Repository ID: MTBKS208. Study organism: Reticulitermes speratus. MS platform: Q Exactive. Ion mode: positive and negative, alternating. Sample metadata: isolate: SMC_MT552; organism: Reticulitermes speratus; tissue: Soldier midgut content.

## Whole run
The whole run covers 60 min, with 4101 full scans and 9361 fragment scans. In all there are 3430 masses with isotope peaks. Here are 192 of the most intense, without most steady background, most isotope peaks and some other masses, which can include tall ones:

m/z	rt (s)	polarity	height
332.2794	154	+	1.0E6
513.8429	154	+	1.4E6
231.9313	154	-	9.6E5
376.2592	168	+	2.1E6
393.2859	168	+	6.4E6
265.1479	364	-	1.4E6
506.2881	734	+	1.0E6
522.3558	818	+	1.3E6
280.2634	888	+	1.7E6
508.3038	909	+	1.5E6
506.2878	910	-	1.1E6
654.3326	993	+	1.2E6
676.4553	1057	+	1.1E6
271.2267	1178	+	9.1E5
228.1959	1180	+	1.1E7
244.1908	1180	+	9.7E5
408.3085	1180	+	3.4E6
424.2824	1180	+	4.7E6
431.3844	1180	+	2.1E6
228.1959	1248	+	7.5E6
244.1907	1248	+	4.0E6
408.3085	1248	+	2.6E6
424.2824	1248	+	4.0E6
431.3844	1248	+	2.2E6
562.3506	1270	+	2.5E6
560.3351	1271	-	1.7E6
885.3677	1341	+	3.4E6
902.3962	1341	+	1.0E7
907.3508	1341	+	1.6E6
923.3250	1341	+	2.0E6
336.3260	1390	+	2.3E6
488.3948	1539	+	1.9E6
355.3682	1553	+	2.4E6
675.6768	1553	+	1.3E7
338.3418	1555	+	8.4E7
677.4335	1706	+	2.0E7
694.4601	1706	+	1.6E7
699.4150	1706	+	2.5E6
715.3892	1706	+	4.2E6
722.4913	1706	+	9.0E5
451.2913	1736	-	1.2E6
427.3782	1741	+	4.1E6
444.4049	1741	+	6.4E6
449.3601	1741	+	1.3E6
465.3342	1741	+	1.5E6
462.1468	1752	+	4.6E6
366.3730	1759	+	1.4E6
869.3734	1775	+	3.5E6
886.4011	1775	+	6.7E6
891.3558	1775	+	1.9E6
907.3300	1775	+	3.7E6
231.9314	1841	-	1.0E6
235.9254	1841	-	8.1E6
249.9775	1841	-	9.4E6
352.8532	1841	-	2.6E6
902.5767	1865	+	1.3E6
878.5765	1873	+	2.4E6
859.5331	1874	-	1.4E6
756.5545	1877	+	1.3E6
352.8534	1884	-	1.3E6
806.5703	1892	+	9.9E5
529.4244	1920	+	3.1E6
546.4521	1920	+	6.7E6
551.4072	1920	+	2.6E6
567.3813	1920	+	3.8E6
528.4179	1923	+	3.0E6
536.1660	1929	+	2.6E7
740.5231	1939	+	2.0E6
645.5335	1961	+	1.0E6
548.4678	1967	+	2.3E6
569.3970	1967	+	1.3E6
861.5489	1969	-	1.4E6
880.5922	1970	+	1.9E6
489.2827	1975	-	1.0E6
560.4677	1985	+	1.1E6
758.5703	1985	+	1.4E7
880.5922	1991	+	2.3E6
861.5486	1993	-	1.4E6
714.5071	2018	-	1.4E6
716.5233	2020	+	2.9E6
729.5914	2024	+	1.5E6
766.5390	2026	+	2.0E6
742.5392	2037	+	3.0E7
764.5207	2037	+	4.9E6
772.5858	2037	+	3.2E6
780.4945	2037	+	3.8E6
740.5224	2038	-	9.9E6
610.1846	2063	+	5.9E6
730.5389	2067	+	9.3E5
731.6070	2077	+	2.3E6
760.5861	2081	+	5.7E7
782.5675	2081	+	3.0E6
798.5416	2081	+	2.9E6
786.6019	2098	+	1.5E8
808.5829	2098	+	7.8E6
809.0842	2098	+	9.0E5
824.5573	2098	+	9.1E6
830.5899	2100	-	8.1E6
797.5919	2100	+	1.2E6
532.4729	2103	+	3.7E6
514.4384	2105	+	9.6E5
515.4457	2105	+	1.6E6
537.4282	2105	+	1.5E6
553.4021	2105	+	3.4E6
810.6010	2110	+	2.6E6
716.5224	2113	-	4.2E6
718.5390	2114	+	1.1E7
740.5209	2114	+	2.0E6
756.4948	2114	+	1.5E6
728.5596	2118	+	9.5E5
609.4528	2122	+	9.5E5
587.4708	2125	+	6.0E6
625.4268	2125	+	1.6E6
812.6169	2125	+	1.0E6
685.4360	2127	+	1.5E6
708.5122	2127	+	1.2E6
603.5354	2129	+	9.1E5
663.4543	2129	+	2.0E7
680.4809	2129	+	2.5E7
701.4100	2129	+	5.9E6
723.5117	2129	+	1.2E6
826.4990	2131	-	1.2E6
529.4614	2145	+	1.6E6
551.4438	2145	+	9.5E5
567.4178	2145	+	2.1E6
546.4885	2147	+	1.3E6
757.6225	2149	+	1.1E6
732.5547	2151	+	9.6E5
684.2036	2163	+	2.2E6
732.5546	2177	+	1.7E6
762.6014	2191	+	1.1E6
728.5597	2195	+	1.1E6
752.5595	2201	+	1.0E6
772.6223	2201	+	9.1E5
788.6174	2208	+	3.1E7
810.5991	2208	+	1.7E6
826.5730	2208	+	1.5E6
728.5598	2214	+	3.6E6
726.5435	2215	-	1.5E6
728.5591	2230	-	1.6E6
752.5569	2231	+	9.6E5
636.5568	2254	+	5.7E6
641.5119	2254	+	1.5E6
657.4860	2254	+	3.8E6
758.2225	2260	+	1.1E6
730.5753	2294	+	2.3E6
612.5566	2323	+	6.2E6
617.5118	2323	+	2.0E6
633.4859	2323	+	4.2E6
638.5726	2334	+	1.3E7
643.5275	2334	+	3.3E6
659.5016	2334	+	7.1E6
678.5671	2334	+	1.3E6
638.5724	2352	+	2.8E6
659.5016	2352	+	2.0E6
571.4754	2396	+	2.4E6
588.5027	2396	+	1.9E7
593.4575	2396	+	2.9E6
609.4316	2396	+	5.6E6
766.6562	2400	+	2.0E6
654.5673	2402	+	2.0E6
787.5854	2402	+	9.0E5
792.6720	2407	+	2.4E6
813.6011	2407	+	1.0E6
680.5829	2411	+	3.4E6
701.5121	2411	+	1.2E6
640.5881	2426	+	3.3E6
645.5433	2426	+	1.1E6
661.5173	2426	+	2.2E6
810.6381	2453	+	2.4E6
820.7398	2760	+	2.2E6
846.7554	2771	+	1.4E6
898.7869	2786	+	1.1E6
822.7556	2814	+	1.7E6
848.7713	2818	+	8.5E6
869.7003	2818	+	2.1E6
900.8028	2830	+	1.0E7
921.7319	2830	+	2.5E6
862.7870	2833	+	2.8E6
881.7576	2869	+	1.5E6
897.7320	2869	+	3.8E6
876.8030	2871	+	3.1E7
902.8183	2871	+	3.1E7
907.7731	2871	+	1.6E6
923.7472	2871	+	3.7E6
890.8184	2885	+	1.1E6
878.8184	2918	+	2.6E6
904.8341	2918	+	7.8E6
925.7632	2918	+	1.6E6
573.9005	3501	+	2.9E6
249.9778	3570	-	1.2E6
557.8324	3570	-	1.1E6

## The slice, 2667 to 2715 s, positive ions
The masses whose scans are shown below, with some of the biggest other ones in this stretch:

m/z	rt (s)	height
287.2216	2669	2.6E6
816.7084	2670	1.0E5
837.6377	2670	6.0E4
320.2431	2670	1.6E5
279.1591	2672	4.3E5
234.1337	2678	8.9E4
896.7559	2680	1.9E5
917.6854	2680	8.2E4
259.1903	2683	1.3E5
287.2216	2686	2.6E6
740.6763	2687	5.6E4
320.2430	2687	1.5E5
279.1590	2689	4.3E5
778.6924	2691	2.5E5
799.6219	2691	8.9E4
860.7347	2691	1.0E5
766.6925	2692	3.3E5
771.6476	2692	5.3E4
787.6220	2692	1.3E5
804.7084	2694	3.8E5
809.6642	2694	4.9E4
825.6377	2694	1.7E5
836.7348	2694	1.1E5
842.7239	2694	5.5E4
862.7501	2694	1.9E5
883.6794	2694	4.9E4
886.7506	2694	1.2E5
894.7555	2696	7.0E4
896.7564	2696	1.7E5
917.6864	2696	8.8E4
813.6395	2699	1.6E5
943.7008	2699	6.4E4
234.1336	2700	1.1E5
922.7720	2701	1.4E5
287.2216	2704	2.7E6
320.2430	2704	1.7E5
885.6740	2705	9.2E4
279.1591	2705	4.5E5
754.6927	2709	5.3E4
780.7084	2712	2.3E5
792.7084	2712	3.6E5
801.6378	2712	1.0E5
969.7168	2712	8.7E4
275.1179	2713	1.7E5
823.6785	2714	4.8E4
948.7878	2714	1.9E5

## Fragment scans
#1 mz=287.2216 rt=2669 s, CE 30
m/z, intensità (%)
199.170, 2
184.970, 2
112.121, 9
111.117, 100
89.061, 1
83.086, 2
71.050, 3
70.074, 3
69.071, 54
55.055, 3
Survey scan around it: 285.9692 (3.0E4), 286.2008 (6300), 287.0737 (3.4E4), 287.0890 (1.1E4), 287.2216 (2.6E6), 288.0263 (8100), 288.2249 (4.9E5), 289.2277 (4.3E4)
Neutral formula C16H30O4 ([M+H]+); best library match 2,2,4-Trimethyl-1,3-pentadienol diisobutyrate, SMILES CC(C)C(=O)OCC(C)(C)C(OC(=O)C(C)C)C(C)C. Isomers are not excluded.
Assigned peaks: 111.117 C8H15+; 71.050 C4H7O+; 69.071 C5H9+; 55.055 C4H7+

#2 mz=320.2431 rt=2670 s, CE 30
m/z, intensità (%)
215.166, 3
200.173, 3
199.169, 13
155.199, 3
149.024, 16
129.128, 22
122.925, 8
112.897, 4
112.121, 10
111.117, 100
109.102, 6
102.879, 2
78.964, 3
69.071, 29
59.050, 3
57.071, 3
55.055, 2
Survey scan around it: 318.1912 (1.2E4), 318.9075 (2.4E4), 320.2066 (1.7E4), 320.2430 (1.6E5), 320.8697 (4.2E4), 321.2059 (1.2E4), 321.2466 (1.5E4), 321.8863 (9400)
Ion C16H34NO5+, likely [M+NH4]+ of C16H30O5; structure open. (p = 0.95).
Assigned peaks: 199.169 C12H23O2+; 129.128 C8H17O+; 111.117 C8H15+; 109.102 C8H13+; 69.071 C5H9+

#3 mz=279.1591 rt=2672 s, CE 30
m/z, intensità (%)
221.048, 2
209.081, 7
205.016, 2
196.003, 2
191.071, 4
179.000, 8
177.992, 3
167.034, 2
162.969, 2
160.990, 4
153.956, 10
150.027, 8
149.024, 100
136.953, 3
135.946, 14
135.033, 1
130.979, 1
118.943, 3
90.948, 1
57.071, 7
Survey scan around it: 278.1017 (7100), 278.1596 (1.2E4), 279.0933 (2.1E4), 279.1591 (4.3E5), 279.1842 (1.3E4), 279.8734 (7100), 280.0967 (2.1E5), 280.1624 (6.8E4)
Ion C16H23O4+, likely [M+H]+ of C16H22O4; structure open. (p = 1.00).
Assigned peaks: 209.081 C11H13O4+ loss of C5H10; 191.071 C11H11O3+ loss of C5H12O; 149.024 C8H5O3+; 57.071 C4H9+

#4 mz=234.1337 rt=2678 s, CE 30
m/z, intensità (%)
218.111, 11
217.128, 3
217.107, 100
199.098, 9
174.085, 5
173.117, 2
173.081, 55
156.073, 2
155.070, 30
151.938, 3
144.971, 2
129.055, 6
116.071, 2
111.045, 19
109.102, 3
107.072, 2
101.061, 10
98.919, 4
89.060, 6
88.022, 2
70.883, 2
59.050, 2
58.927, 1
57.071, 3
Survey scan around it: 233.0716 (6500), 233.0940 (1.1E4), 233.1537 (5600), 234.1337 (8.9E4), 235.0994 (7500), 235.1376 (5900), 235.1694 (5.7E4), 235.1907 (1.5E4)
Composition C10H20NO5+; not identified further. (p = 1.00).
Assigned peaks: 217.107 C10H17O5+ loss of NH3; 199.098 C10H15O4+ loss of H2O + NH3; 173.081 C8H13O4+ loss of C2H7NO; 155.070 C8H11O3+; 129.055 C6H9O3+; 111.045 C6H7O2+; 101.061 C5H9O2+; 89.060 C4H9O2+

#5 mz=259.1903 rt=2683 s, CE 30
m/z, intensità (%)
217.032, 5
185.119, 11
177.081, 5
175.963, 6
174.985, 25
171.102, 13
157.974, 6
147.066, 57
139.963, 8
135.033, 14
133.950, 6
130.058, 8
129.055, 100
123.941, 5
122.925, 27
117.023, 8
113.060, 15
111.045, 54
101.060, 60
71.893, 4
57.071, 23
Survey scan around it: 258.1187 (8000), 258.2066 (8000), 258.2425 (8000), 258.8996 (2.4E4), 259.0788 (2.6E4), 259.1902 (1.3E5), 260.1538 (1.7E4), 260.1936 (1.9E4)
Ion C14H27O4+, likely [M+H]+ of C14H26O4; structure open. (p = 0.98). Class: Fatty Acyls.
Assigned peaks: 185.119 C10H17O3+ loss of C4H10O; 171.102 C9H15O3+ loss of C5H12O; 147.066 C6H11O4+; 129.055 C6H9O3+; 113.060 C6H9O2+; 111.045 C6H7O2+; 101.060 C5H9O2+; 57.071 C4H9+
Structure candidates for C14H26O4 [M+H]+, most likely first: Diisobutyl adipate, CC(C)COC(=O)CCCCC(=O)OCC(C)C 49%; dibutyladipate, CCCCOC(=O)CCCCC(=O)OCCCC 13%; other 38%

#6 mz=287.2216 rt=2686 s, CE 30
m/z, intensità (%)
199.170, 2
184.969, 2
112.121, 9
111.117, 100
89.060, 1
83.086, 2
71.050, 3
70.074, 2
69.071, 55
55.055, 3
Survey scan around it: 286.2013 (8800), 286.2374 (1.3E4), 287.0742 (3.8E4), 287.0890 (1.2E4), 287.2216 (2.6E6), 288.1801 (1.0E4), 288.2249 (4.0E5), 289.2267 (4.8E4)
C16H30O4, seen as [M+H]+. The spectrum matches 2,2,4-Trimethyl-1,3-pentadienol diisobutyrate, CC(C)C(=O)OCC(C)(C)C(OC(=O)C(C)C)C(C)C (MSI level 2).
Assigned peaks: 111.117 C8H15+; 71.050 C4H7O+; 69.071 C5H9+; 55.055 C4H7+

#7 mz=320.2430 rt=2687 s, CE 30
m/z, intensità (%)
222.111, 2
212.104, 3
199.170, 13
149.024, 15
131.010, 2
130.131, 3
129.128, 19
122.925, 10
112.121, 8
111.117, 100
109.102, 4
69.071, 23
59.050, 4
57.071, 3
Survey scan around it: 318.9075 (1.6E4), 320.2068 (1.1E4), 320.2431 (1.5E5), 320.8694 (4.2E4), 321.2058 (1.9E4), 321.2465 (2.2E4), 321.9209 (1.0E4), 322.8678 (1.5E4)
Ion C16H34NO5+, likely [M+NH4]+ of C16H30O5; structure open. (p = 0.95).
Assigned peaks: 199.170 C12H23O2+; 129.128 C8H17O+; 111.117 C8H15+; 109.102 C8H13+; 69.071 C5H9+

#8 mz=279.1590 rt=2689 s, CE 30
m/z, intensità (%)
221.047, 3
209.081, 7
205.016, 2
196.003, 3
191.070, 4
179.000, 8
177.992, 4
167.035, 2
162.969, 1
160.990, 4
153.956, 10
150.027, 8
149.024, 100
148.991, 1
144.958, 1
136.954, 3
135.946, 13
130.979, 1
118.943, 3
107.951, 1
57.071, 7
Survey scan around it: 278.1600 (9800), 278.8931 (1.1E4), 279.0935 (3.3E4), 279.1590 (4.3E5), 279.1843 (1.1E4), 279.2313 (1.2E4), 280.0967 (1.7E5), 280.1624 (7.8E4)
Ion C16H23O4+, likely [M+H]+ of C16H22O4; structure open. (p = 1.00).
Assigned peaks: 209.081 C11H13O4+ loss of C5H10; 149.024 C8H5O3+; 57.071 C4H9+

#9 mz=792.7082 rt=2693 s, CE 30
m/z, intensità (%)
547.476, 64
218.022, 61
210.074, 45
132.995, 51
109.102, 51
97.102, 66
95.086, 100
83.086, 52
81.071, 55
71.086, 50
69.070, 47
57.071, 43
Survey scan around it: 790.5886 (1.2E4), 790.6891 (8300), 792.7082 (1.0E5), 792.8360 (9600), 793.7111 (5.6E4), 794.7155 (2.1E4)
Ion formula probably C49H94NO6+.
Assigned peaks: 109.102 C8H13+; 97.102 C7H13+; 95.086 C7H11+; 83.086 C6H11+; 81.071 C6H9+; 71.086 C5H11+; 69.070 C5H9+; 57.071 C4H9+

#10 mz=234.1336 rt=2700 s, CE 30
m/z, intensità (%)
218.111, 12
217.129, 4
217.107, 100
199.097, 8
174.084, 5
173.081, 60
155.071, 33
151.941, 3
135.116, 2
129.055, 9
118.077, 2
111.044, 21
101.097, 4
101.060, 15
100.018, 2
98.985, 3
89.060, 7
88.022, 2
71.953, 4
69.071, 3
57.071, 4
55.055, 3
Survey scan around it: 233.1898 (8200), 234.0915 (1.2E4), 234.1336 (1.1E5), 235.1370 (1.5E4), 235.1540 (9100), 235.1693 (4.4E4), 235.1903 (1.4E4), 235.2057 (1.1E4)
Composition C10H20NO5+; not identified further. (p = 1.00).
Assigned peaks: 217.107 C10H17O5+ loss of NH3; 199.097 C10H15O4+ loss of H2O + NH3; 173.081 C8H13O4+ loss of C2H7NO; 155.071 C8H11O3+; 129.055 C6H9O3+; 111.044 C6H7O2+; 101.060 C5H9O2+; 89.060 C4H9O2+

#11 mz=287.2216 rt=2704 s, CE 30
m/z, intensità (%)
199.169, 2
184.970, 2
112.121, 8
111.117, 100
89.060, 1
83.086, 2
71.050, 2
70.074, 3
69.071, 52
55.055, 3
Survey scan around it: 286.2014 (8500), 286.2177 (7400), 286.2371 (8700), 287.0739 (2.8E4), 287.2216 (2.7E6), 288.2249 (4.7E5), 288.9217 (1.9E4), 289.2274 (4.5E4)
2,2,4-Trimethyl-1,3-pentadienol diisobutyrate, C16H30O4, [M+H]+, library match (level 2). SMILES C(C)(C)C(=O)OC(C(C)C)C(C)(C)COC(=O)C(C)C A positional isomer or stereoisomer could give the same spectrum.
Assigned peaks: 111.117 C8H15+; 71.050 C4H7O+; 69.071 C5H9+; 55.055 C4H7+

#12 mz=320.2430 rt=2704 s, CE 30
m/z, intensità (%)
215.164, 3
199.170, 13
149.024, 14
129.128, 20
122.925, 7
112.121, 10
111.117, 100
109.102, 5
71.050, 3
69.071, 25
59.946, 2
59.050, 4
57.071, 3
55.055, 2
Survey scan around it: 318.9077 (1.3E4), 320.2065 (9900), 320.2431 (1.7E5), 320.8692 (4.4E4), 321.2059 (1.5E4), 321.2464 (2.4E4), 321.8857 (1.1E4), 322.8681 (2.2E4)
Ion C16H34NO5+, likely [M+NH4]+ of C16H30O5; structure open. (p = 0.95).
Assigned peaks: 199.170 C12H23O2+; 129.128 C8H17O+; 111.117 C8H15+; 109.102 C8H13+; 69.071 C5H9+; 59.050 C3H7O+

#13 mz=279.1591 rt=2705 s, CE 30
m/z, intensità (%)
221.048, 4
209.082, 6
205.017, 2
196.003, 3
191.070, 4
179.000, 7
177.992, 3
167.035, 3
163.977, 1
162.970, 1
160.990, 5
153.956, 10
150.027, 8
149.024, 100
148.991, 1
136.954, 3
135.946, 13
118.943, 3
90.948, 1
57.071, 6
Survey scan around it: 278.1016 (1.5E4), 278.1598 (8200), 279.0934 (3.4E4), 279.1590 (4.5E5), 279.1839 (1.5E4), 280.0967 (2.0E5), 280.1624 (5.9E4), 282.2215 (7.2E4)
Ion C16H23O4+, likely [M+H]+ of C16H22O4; structure open. (p = 1.00).
Assigned peaks: 209.082 C11H13O4+ loss of C5H10; 191.070 C11H11O3+ loss of C5H12O; 149.024 C8H5O3+; 57.071 C4H9+

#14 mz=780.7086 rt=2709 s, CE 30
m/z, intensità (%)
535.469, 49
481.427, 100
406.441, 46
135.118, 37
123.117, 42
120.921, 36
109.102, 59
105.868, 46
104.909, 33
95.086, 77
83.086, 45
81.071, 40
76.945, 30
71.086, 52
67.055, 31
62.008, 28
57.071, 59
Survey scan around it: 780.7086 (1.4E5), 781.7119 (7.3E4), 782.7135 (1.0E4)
Ion formula probably C48H94NO6+.
Assigned peaks: 481.427 C30H57O4+; 123.117 C9H15+; 109.102 C8H13+; 95.086 C7H11+; 83.086 C6H11+; 81.071 C6H9+; 71.086 C5H11+; 67.055 C5H7+; 57.071 C4H9+

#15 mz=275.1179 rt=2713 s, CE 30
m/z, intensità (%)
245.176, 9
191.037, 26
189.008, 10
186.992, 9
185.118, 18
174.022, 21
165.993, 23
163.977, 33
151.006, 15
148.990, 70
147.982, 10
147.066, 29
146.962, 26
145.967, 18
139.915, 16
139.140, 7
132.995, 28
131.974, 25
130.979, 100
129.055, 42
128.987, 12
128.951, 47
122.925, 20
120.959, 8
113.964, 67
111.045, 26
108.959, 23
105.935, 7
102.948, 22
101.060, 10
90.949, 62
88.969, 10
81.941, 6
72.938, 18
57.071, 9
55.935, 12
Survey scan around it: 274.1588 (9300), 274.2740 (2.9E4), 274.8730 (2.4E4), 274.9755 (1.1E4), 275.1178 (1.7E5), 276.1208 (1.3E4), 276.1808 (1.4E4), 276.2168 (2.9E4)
Probably not a sample metabolite as such: iron adduct ion, FeC11H25NO3+. (p = 0.91)

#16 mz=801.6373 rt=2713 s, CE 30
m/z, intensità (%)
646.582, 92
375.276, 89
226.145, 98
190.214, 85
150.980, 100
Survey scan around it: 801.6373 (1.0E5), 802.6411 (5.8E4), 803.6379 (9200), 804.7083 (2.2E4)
Ion formula probably C48H90KO6+.
Assigned peaks: 646.582 C44H79K+•; 375.276 C20H39O6+; 150.980 C5H4KO3+

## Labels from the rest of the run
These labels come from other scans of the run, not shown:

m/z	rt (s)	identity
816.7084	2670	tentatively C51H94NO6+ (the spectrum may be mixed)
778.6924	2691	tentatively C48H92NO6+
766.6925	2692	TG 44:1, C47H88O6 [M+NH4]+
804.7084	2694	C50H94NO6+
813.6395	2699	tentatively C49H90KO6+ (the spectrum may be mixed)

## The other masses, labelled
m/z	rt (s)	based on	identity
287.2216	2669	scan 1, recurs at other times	putatively 2,2,4-Trimethyl-1,3-pentadienol diisobutyrate, C16H30O4 [M+H]+, usually a lab contaminant (perhaps background, or a peak's tail)
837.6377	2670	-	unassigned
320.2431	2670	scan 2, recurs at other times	probably C16H30O5 [M+NH4]+ (perhaps background, or a peak's tail)
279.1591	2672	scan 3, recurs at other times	probably C16H22O4 [M+H]+ (perhaps background, or a peak's tail)
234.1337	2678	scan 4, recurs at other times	C10H20NO5+ (perhaps background, or a peak's tail)
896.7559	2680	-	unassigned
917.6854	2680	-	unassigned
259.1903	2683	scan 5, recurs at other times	probably C14H26O4 [M+H]+ (perhaps background, or a peak's tail)
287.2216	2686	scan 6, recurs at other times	putatively 2,2,4-Trimethyl-1,3-pentadienol diisobutyrate, C16H30O4 [M+H]+, usually a lab contaminant (perhaps background, or a peak's tail)
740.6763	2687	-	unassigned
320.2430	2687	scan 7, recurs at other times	probably C16H30O5 [M+NH4]+ (perhaps background, or a peak's tail)
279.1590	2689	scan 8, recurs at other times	probably C16H22O4 [M+H]+ (perhaps background, or a peak's tail)
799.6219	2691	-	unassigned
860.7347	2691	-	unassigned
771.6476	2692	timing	probably [M+Na]+ of the molecule that gives 766.6925 (TG 44:1)
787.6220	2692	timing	probably [M+K]+ of the molecule that gives 766.6925 (TG 44:1)
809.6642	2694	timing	probably [M+Na]+ of the molecule that gives 804.7084 (C50H90O6)
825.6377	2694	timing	probably [M+K]+ of the molecule that gives 804.7084 (C50H90O6)
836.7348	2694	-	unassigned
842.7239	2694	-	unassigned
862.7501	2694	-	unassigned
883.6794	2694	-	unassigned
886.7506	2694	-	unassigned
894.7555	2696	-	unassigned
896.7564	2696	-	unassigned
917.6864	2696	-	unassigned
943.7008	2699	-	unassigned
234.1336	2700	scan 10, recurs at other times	C10H20NO5+ (perhaps background, or a peak's tail)
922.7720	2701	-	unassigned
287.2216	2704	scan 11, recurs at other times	putatively 2,2,4-Trimethyl-1,3-pentadienol diisobutyrate, C16H30O4 [M+H]+, usually a lab contaminant (perhaps background, or a peak's tail)
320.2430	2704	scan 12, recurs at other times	probably C16H30O5 [M+NH4]+ (perhaps background, or a peak's tail)
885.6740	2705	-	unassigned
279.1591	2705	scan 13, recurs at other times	probably C16H22O4 [M+H]+ (perhaps background, or a peak's tail)
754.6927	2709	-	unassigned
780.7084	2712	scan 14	tentatively C48H94NO6+
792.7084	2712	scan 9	tentatively C49H94NO6+
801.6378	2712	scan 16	tentatively C48H90KO6+
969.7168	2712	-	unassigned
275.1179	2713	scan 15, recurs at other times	probably an iron adduct ion (perhaps background, or a peak's tail)
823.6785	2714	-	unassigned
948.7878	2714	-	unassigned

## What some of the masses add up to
- At 2692 s, 3 masses probably come from one molecule, TG 44:1 (C47H88O6): 766.6925 [M+NH4]+, 771.6476 [M+Na]+ and 787.6220 [M+K]+.
- At 2694 s, 3 masses probably come from one molecule, C50H90O6: 804.7084 [M+NH4]+, 809.6642 [M+Na]+ and 825.6377 [M+K]+.